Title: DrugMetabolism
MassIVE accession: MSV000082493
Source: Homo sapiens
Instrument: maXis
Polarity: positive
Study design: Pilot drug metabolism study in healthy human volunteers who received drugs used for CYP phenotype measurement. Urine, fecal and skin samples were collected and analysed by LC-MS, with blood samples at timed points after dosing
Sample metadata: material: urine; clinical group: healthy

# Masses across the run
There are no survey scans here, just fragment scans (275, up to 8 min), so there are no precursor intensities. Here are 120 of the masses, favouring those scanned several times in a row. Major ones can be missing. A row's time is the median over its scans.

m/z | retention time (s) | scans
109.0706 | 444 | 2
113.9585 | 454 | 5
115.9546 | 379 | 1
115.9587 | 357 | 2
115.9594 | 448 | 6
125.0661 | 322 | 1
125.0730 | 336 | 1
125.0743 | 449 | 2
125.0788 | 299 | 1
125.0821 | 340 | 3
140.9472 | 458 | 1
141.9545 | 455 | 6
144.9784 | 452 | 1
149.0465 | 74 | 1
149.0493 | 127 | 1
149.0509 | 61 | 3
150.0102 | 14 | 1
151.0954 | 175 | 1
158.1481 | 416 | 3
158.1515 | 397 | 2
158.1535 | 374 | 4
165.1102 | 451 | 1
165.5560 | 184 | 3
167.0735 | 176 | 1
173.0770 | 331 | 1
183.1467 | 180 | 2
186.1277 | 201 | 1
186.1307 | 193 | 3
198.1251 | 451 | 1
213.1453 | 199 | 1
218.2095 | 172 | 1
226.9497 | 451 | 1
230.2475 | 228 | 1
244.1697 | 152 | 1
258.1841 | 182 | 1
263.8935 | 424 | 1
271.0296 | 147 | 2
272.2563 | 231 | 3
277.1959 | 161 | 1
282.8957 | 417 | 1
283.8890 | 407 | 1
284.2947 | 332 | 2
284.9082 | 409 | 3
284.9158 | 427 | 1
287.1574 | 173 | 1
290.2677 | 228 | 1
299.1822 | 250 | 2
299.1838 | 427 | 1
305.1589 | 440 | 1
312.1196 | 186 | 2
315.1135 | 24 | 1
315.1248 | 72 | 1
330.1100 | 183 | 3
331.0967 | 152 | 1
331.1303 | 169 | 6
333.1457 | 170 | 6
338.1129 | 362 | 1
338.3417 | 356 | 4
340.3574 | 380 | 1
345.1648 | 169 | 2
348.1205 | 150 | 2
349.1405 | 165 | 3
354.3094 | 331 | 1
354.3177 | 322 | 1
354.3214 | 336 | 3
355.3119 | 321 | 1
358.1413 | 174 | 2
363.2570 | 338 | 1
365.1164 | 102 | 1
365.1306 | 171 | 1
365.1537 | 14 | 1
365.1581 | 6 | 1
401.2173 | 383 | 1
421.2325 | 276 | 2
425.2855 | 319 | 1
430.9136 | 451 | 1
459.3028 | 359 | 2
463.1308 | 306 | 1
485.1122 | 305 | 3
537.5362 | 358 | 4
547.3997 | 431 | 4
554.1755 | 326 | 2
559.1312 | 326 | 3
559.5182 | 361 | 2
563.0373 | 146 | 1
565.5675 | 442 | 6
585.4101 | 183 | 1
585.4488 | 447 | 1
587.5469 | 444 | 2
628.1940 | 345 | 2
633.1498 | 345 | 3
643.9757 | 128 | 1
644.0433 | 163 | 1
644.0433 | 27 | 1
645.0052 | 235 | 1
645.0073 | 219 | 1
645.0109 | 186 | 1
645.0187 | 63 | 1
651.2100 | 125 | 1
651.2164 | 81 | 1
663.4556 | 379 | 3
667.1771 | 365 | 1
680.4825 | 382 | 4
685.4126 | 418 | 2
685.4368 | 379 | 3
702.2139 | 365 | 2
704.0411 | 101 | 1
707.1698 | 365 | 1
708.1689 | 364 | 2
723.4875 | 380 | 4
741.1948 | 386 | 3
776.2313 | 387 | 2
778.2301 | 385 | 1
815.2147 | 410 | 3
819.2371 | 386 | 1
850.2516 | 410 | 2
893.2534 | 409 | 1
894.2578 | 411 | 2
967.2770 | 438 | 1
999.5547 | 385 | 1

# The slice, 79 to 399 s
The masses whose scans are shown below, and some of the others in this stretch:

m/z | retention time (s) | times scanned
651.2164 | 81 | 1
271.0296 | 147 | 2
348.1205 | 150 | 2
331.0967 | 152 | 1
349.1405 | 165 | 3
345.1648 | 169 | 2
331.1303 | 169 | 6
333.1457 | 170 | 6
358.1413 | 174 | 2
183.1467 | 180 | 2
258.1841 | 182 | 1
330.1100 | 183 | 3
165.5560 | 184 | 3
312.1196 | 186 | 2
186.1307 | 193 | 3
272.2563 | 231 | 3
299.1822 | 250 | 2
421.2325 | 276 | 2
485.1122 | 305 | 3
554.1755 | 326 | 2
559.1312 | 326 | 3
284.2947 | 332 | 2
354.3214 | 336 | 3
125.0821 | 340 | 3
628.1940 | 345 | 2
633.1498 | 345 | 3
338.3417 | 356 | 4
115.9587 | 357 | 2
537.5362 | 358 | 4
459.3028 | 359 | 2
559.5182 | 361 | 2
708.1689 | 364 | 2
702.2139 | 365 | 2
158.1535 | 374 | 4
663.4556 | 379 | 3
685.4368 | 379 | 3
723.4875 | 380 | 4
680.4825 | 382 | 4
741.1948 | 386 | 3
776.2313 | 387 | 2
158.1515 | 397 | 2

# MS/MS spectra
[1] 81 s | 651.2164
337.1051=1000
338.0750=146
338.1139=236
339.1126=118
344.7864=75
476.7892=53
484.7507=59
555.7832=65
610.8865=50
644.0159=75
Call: Composition C36H36NaO10+; not identified further. A better scan would help confirm this. Confidence 0.91.

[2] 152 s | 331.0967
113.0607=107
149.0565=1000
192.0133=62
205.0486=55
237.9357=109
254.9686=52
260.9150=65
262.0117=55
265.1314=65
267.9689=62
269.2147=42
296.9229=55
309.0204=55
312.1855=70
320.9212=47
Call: Ion formula probably C19H16NaO4+. This ion alone may not settle the call. Confidence 0.88.
Peak assignments: 113.0607 C6H9O2+ | 149.0565 C7H10NaO2+ | 205.0486 C11H9O4+

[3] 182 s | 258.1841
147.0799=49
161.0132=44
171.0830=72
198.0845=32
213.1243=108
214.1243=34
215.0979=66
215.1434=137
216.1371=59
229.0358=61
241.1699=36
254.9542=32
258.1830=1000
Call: Ion C17H24NO+, likely [M+H]+ of C17H23NO; structure open.

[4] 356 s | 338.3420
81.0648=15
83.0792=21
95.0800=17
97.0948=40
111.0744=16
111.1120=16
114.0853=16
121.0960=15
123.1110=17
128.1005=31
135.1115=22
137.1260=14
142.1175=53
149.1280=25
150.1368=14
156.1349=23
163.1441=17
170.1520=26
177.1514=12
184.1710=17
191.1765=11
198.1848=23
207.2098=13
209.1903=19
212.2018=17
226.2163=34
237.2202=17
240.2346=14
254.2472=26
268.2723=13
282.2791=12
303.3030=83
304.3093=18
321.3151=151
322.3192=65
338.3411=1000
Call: A weak lead: FA 22:1 amide, C22H43NO, [M+H]+. Confidence 0.56.
Peak assignments: 170.1520 C10H20NO+ | 198.1848 C12H24NO+ | 207.2098 C15H27+ | 209.1903 C14H25O+ | 212.2018 C13H26NO+ | 226.2163 C14H28NO+ | 237.2202 C16H29O+ | 254.2472 C16H32NO+ | 282.2791 C18H36NO+ | 303.3030 C22H39+ | 321.3151 C22H41O+ | 338.3411 C22H44NO+ precursor

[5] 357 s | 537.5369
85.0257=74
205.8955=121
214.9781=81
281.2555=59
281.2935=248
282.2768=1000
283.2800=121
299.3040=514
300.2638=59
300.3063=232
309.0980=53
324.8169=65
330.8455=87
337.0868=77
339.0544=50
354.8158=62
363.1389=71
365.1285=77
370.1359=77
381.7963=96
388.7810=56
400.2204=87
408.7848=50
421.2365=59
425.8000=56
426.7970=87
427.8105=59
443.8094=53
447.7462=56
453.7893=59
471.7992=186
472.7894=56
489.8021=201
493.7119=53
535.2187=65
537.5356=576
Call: Tentatively N-[2-(hexadecanoylamino)ethyl]hexadecanamide, CCCCCCCCCCCCCCCC(=O)NCCNC(=O)CCCCCCCCCCCCCCC or a related isomer (C34H68N2O2, [M+H]+). A better scan would help confirm this. Confidence 0.63.
Peak assignments: 281.2555 C17H33N2O+ | 281.2935 C18H37N2+ | 282.2768 C18H36NO+ | 299.3040 C18H39N2O+ | 537.5356 C34H69N2O2+ precursor

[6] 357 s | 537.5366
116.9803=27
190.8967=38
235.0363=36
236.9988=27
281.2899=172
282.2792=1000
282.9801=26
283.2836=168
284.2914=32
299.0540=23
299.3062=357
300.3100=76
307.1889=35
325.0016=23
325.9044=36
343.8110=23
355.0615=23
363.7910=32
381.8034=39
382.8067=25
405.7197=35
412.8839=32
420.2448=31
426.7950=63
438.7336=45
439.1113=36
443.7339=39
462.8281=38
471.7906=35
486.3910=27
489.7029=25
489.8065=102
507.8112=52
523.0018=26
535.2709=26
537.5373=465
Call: Tentatively N-[2-(hexadecanoylamino)ethyl]hexadecanamide, CCCCCCCCCCCCCCCC(=O)NCCNC(=O)CCCCCCCCCCCCCCC or a related isomer (C34H68N2O2, [M+H]+). A better scan would help confirm this. Confidence 0.63.
Peak assignments: 282.2792 C18H36NO+ | 299.3062 C18H39N2O+ | 537.5373 C34H69N2O2+ precursor

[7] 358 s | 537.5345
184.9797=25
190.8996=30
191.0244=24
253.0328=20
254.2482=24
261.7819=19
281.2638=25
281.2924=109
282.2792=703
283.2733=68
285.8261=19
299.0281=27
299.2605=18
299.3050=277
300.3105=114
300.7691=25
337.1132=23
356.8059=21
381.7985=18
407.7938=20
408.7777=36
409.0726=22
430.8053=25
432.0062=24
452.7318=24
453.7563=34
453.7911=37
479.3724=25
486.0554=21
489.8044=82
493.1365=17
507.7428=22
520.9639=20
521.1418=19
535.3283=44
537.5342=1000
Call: Ion C34H69N2O2+, likely [M+H]+ of C34H68N2O2; structure open. Confidence 0.74.
Chance of each structure for C34H68N2O2 [M+H]+: N-[2-(hexadecanoylamino)ethyl]hexadecanamide, CCCCCCCCCCCCCCCC(=O)NCCNC(=O)CCCCCCCCCCCCCCC: 39% | 2-hexyl-N-[2-(2-hexyldecanoylamino)ethyl]decanamide, CCCCCCCCC(CCCCCC)C(=O)NCCNC(=O)C(CCCCCC)CCCCCCCC: 4% | something else: 57%
Peak assignments: 281.2924 C18H37N2+ | 282.2792 C18H36NO+ | 283.2733 C17H35N2O+ | 299.3050 C18H39N2O+ | 537.5342 C34H69N2O2+ precursor

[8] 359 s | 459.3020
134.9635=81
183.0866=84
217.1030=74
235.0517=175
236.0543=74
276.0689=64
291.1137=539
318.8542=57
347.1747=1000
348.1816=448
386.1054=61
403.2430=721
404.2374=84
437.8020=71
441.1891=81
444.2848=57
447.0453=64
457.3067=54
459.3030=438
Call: Ion formula probably C30H39N2O2+. A better scan would help confirm this. Confidence 0.81.
Peak assignments: 291.1137 C18H15N2O2+ | 347.1747 C22H23N2O2+ | 459.3030 C30H39N2O2+ precursor

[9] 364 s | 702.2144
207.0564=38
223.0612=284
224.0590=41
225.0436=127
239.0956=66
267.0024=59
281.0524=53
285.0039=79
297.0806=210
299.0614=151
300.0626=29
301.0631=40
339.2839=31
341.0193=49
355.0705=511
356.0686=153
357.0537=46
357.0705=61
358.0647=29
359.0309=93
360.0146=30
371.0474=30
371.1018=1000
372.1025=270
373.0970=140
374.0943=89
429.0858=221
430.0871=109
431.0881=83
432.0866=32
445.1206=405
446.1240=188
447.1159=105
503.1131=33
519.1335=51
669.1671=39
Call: Likely siloxane background ion. Confidence 0.95.

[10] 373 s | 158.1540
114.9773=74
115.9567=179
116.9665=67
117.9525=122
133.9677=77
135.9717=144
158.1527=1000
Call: Likely inorganic or metal-containing ion. A better scan would help confirm this. Confidence 0.76.

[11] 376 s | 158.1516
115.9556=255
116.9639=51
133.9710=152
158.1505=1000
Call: Likely inorganic or metal-containing ion. A better scan would help confirm this. Confidence 0.78.

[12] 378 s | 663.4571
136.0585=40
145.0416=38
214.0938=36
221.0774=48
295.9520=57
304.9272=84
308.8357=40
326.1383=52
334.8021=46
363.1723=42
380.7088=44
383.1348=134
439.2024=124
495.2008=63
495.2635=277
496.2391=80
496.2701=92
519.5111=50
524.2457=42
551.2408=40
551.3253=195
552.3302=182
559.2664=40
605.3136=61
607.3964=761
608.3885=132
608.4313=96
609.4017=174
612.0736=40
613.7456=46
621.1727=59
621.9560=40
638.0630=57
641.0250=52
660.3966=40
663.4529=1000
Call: Ion C42H64O4P+, likely [M+H]+ of C42H63O4P; structure open. Confidence 0.82. Class: Organic phosphoric acids and derivatives.
Chance of each structure for C42H63O4P [M+H]+: Tris(2,4-di-tert-butylphenyl)phosphate, CC(C)(C)c1ccc(OP(=O)(Oc2ccc(C(C)(C)C)cc2C(C)(C)C)Oc2ccc(C(C)(C)C)cc2C(C)(C)C)c(C(C)(C)C)c1: 24% | something else: 76%
Peak assignments: 383.1348 C22H24O4P+ | 439.2024 C26H32O4P+ | 495.2635 C30H40O4P+ | 551.3253 C34H48O4P+ | 609.4017 C38H58O4P+ | 663.4529 C42H64O4P+ precursor

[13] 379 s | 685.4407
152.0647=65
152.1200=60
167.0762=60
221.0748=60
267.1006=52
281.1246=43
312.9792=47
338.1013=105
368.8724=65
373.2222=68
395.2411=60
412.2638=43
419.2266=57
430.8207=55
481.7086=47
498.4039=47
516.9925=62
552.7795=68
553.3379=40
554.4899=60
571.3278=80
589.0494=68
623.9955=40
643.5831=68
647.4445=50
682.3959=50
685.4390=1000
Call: Comes out with scan 12, and together they fit one molecule, C42H63O4P, as [M+H]+ there and [M+Na]+ here. The ion is then C42H63NaO4P+.

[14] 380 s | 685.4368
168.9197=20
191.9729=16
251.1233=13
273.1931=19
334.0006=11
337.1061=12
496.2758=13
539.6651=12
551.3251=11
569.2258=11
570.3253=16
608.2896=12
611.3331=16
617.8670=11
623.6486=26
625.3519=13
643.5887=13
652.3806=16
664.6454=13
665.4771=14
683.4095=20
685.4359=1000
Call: Appears at about the same time as scan 12, and together they fit one molecule, C42H63O4P, as [M+H]+ there and [M+Na]+ here. So this ion is probably C42H63NaO4P+.

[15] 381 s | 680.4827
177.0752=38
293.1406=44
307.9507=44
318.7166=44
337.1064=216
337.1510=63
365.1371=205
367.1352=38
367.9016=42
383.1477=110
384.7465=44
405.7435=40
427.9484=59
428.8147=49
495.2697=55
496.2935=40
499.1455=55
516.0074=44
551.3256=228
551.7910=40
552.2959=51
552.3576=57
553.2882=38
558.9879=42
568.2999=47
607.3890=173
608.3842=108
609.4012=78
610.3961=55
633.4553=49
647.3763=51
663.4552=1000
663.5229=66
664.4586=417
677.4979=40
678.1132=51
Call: Comes out with scan 12, and the two masses fit one molecule, C42H63O4P, as [M+H]+ there and [M+NH4]+ here. Likely Tris(2,4-di-tert-butylphenyl)phosphate, CC(C)(C)c1ccc(OP(=O)(Oc2ccc(C(C)(C)C)cc2C(C)(C)C)Oc2ccc(C(C)(C)C)cc2C(C)(C)C)c(C(C)(C)C)c1 (C42H63O4P, [M+NH4]+). A better scan would help confirm this. Confidence 0.72.
Chance of each structure for C42H63O4P [M+NH4]+: Tris(2,4-di-tert-butylphenyl)phosphate, CC(C)(C)c1ccc(OP(=O)(Oc2ccc(C(C)(C)C)cc2C(C)(C)C)Oc2ccc(C(C)(C)C)cc2C(C)(C)C)c(C(C)(C)C)c1: 72% | something else: 28%
Peak assignments: 496.2935 C30H43NO3P+ | 551.3256 C34H48O4P+ | 552.3576 C34H51NO3P+ | 607.3890 C38H56O4P+ | 608.3842 C37H55NO4P+ | 609.4012 C38H58O4P+ | 610.3961 C37H57NO4P+ | 663.4552 C42H64O4P+

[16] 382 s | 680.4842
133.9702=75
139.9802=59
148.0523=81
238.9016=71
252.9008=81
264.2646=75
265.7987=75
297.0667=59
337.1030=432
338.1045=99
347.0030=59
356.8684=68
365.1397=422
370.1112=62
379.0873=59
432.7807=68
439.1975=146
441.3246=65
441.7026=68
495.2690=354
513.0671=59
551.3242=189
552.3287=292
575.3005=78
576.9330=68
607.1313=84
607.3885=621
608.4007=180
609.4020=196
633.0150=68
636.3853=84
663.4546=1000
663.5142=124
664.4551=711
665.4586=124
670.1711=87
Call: Appears at about the same time as scan 12, and the two masses fit one molecule, C42H63O4P, as [M+H]+ there and [M+NH4]+ here. Likely Tris(2,4-di-tert-butylphenyl)phosphate, CC(C)(C)c1ccc(OP(=O)(Oc2ccc(C(C)(C)C)cc2C(C)(C)C)Oc2ccc(C(C)(C)C)cc2C(C)(C)C)c(C(C)(C)C)c1 (C42H63O4P, [M+NH4]+). A better scan would help confirm this. Confidence 0.70.
Chance of each structure for C42H63O4P [M+NH4]+: Tris(2,4-di-tert-butylphenyl)phosphate, CC(C)(C)c1ccc(OP(=O)(Oc2ccc(C(C)(C)C)cc2C(C)(C)C)Oc2ccc(C(C)(C)C)cc2C(C)(C)C)c(C(C)(C)C)c1: 70% | something else: 30%
Peak assignments: 264.2646 C18H34N+ | 439.1975 C26H32O4P+ | 495.2690 C30H40O4P+ | 551.3242 C34H48O4P+ | 607.3885 C38H56O4P+ | 609.4020 C38H58O4P+ | 663.4546 C42H64O4P+

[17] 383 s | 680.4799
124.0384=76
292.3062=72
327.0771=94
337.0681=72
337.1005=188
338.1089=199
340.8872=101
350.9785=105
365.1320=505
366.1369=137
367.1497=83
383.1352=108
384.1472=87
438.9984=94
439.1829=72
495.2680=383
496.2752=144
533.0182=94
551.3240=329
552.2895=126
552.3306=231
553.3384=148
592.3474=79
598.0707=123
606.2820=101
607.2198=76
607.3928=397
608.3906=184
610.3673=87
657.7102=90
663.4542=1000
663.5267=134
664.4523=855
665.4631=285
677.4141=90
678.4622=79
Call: Appears at about the same time as scan 12, and together they fit one molecule, C42H63O4P, as [M+H]+ there and [M+NH4]+ here. That would make the ion C42H67NO4P+.
Peak assignments: 383.1352 C22H24O4P+ | 495.2680 C30H40O4P+ | 551.3240 C34H48O4P+ | 553.3384 C34H50O4P+ | 607.3928 C38H56O4P+ | 663.4542 C42H64O4P+ | 664.4523 C41H63NO4P+

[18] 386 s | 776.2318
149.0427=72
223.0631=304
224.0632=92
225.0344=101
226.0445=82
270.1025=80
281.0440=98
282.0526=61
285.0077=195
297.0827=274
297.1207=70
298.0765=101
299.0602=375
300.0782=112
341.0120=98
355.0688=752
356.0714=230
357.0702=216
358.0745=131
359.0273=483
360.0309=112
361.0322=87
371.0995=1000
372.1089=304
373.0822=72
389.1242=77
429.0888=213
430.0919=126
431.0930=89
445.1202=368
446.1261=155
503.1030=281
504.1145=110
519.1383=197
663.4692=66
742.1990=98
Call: Likely siloxane background ion. Confidence 0.95.

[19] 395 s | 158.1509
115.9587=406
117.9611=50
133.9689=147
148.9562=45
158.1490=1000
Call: Likely inorganic or metal-containing ion. Confidence 0.80.

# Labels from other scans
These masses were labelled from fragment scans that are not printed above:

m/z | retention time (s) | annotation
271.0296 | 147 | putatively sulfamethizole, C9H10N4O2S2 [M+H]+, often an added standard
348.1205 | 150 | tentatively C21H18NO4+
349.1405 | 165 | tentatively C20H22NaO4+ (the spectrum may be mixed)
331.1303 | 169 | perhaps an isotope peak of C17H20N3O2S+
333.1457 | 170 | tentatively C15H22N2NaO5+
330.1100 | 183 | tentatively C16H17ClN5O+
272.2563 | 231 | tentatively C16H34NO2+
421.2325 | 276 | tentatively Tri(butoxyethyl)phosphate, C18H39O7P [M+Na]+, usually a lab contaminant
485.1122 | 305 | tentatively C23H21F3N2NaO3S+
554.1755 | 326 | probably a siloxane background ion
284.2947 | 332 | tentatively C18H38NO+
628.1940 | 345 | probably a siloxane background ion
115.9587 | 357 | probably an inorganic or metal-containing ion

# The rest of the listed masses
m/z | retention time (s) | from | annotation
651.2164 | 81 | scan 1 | probably C36H36NaO10+
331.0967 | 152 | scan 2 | tentatively C19H16NaO4+
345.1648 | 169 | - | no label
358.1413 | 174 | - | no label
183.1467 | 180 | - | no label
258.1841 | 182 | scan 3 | probably C17H23NO [M+H]+
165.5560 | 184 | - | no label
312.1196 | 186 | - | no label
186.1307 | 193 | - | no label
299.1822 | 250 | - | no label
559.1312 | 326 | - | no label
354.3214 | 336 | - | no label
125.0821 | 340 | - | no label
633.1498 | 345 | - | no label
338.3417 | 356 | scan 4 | tentatively FA 22:1 amide, C22H43NO [M+H]+, usually a lab contaminant
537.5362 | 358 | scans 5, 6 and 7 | tentatively N-[2-(hexadecanoylamino)ethyl]hexadecanamide or an isomer, C34H68N2O2 [M+H]+, usually a lab contaminant
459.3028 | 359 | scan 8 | tentatively C30H39N2O2+
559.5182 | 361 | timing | probably [M+Na]+ of the molecule that gives 537.5362 (tentatively N-[2-(hexadecanoylamino)ethyl]hexadecanamide or an isomer), usually a lab contaminant
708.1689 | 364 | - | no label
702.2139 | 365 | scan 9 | probably a siloxane background ion
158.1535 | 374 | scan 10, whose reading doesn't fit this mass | no label
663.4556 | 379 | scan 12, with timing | probably [M+H]+ of the molecule that gives 680.4825 (likely Tris(2,4-di-tert-butylphenyl)phosphate), usually a lab contaminant
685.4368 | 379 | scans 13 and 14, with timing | probably [M+Na]+ of the molecule that gives 680.4825 (likely Tris(2,4-di-tert-butylphenyl)phosphate), usually a lab contaminant
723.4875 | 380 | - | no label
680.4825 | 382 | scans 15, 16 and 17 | likely Tris(2,4-di-tert-butylphenyl)phosphate, C42H63O4P [M+NH4]+, usually a lab contaminant
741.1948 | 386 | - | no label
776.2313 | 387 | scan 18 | probably a siloxane background ion
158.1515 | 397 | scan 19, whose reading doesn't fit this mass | no label

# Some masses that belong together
- At 358 s, 2 masses probably come from one molecule, tentatively N-[2-(hexadecanoylamino)ethyl]hexadecanamide or an isomer (C34H68N2O2), usually a lab contaminant: 537.5362 [M+H]+ and 559.5182 [M+Na]+.
- At 382 s, 3 masses probably come from one molecule, likely Tris(2,4-di-tert-butylphenyl)phosphate (C42H63O4P), usually a lab contaminant: 680.4825 [M+NH4]+, 663.4556 [M+H]+ and 685.4368 [M+Na]+.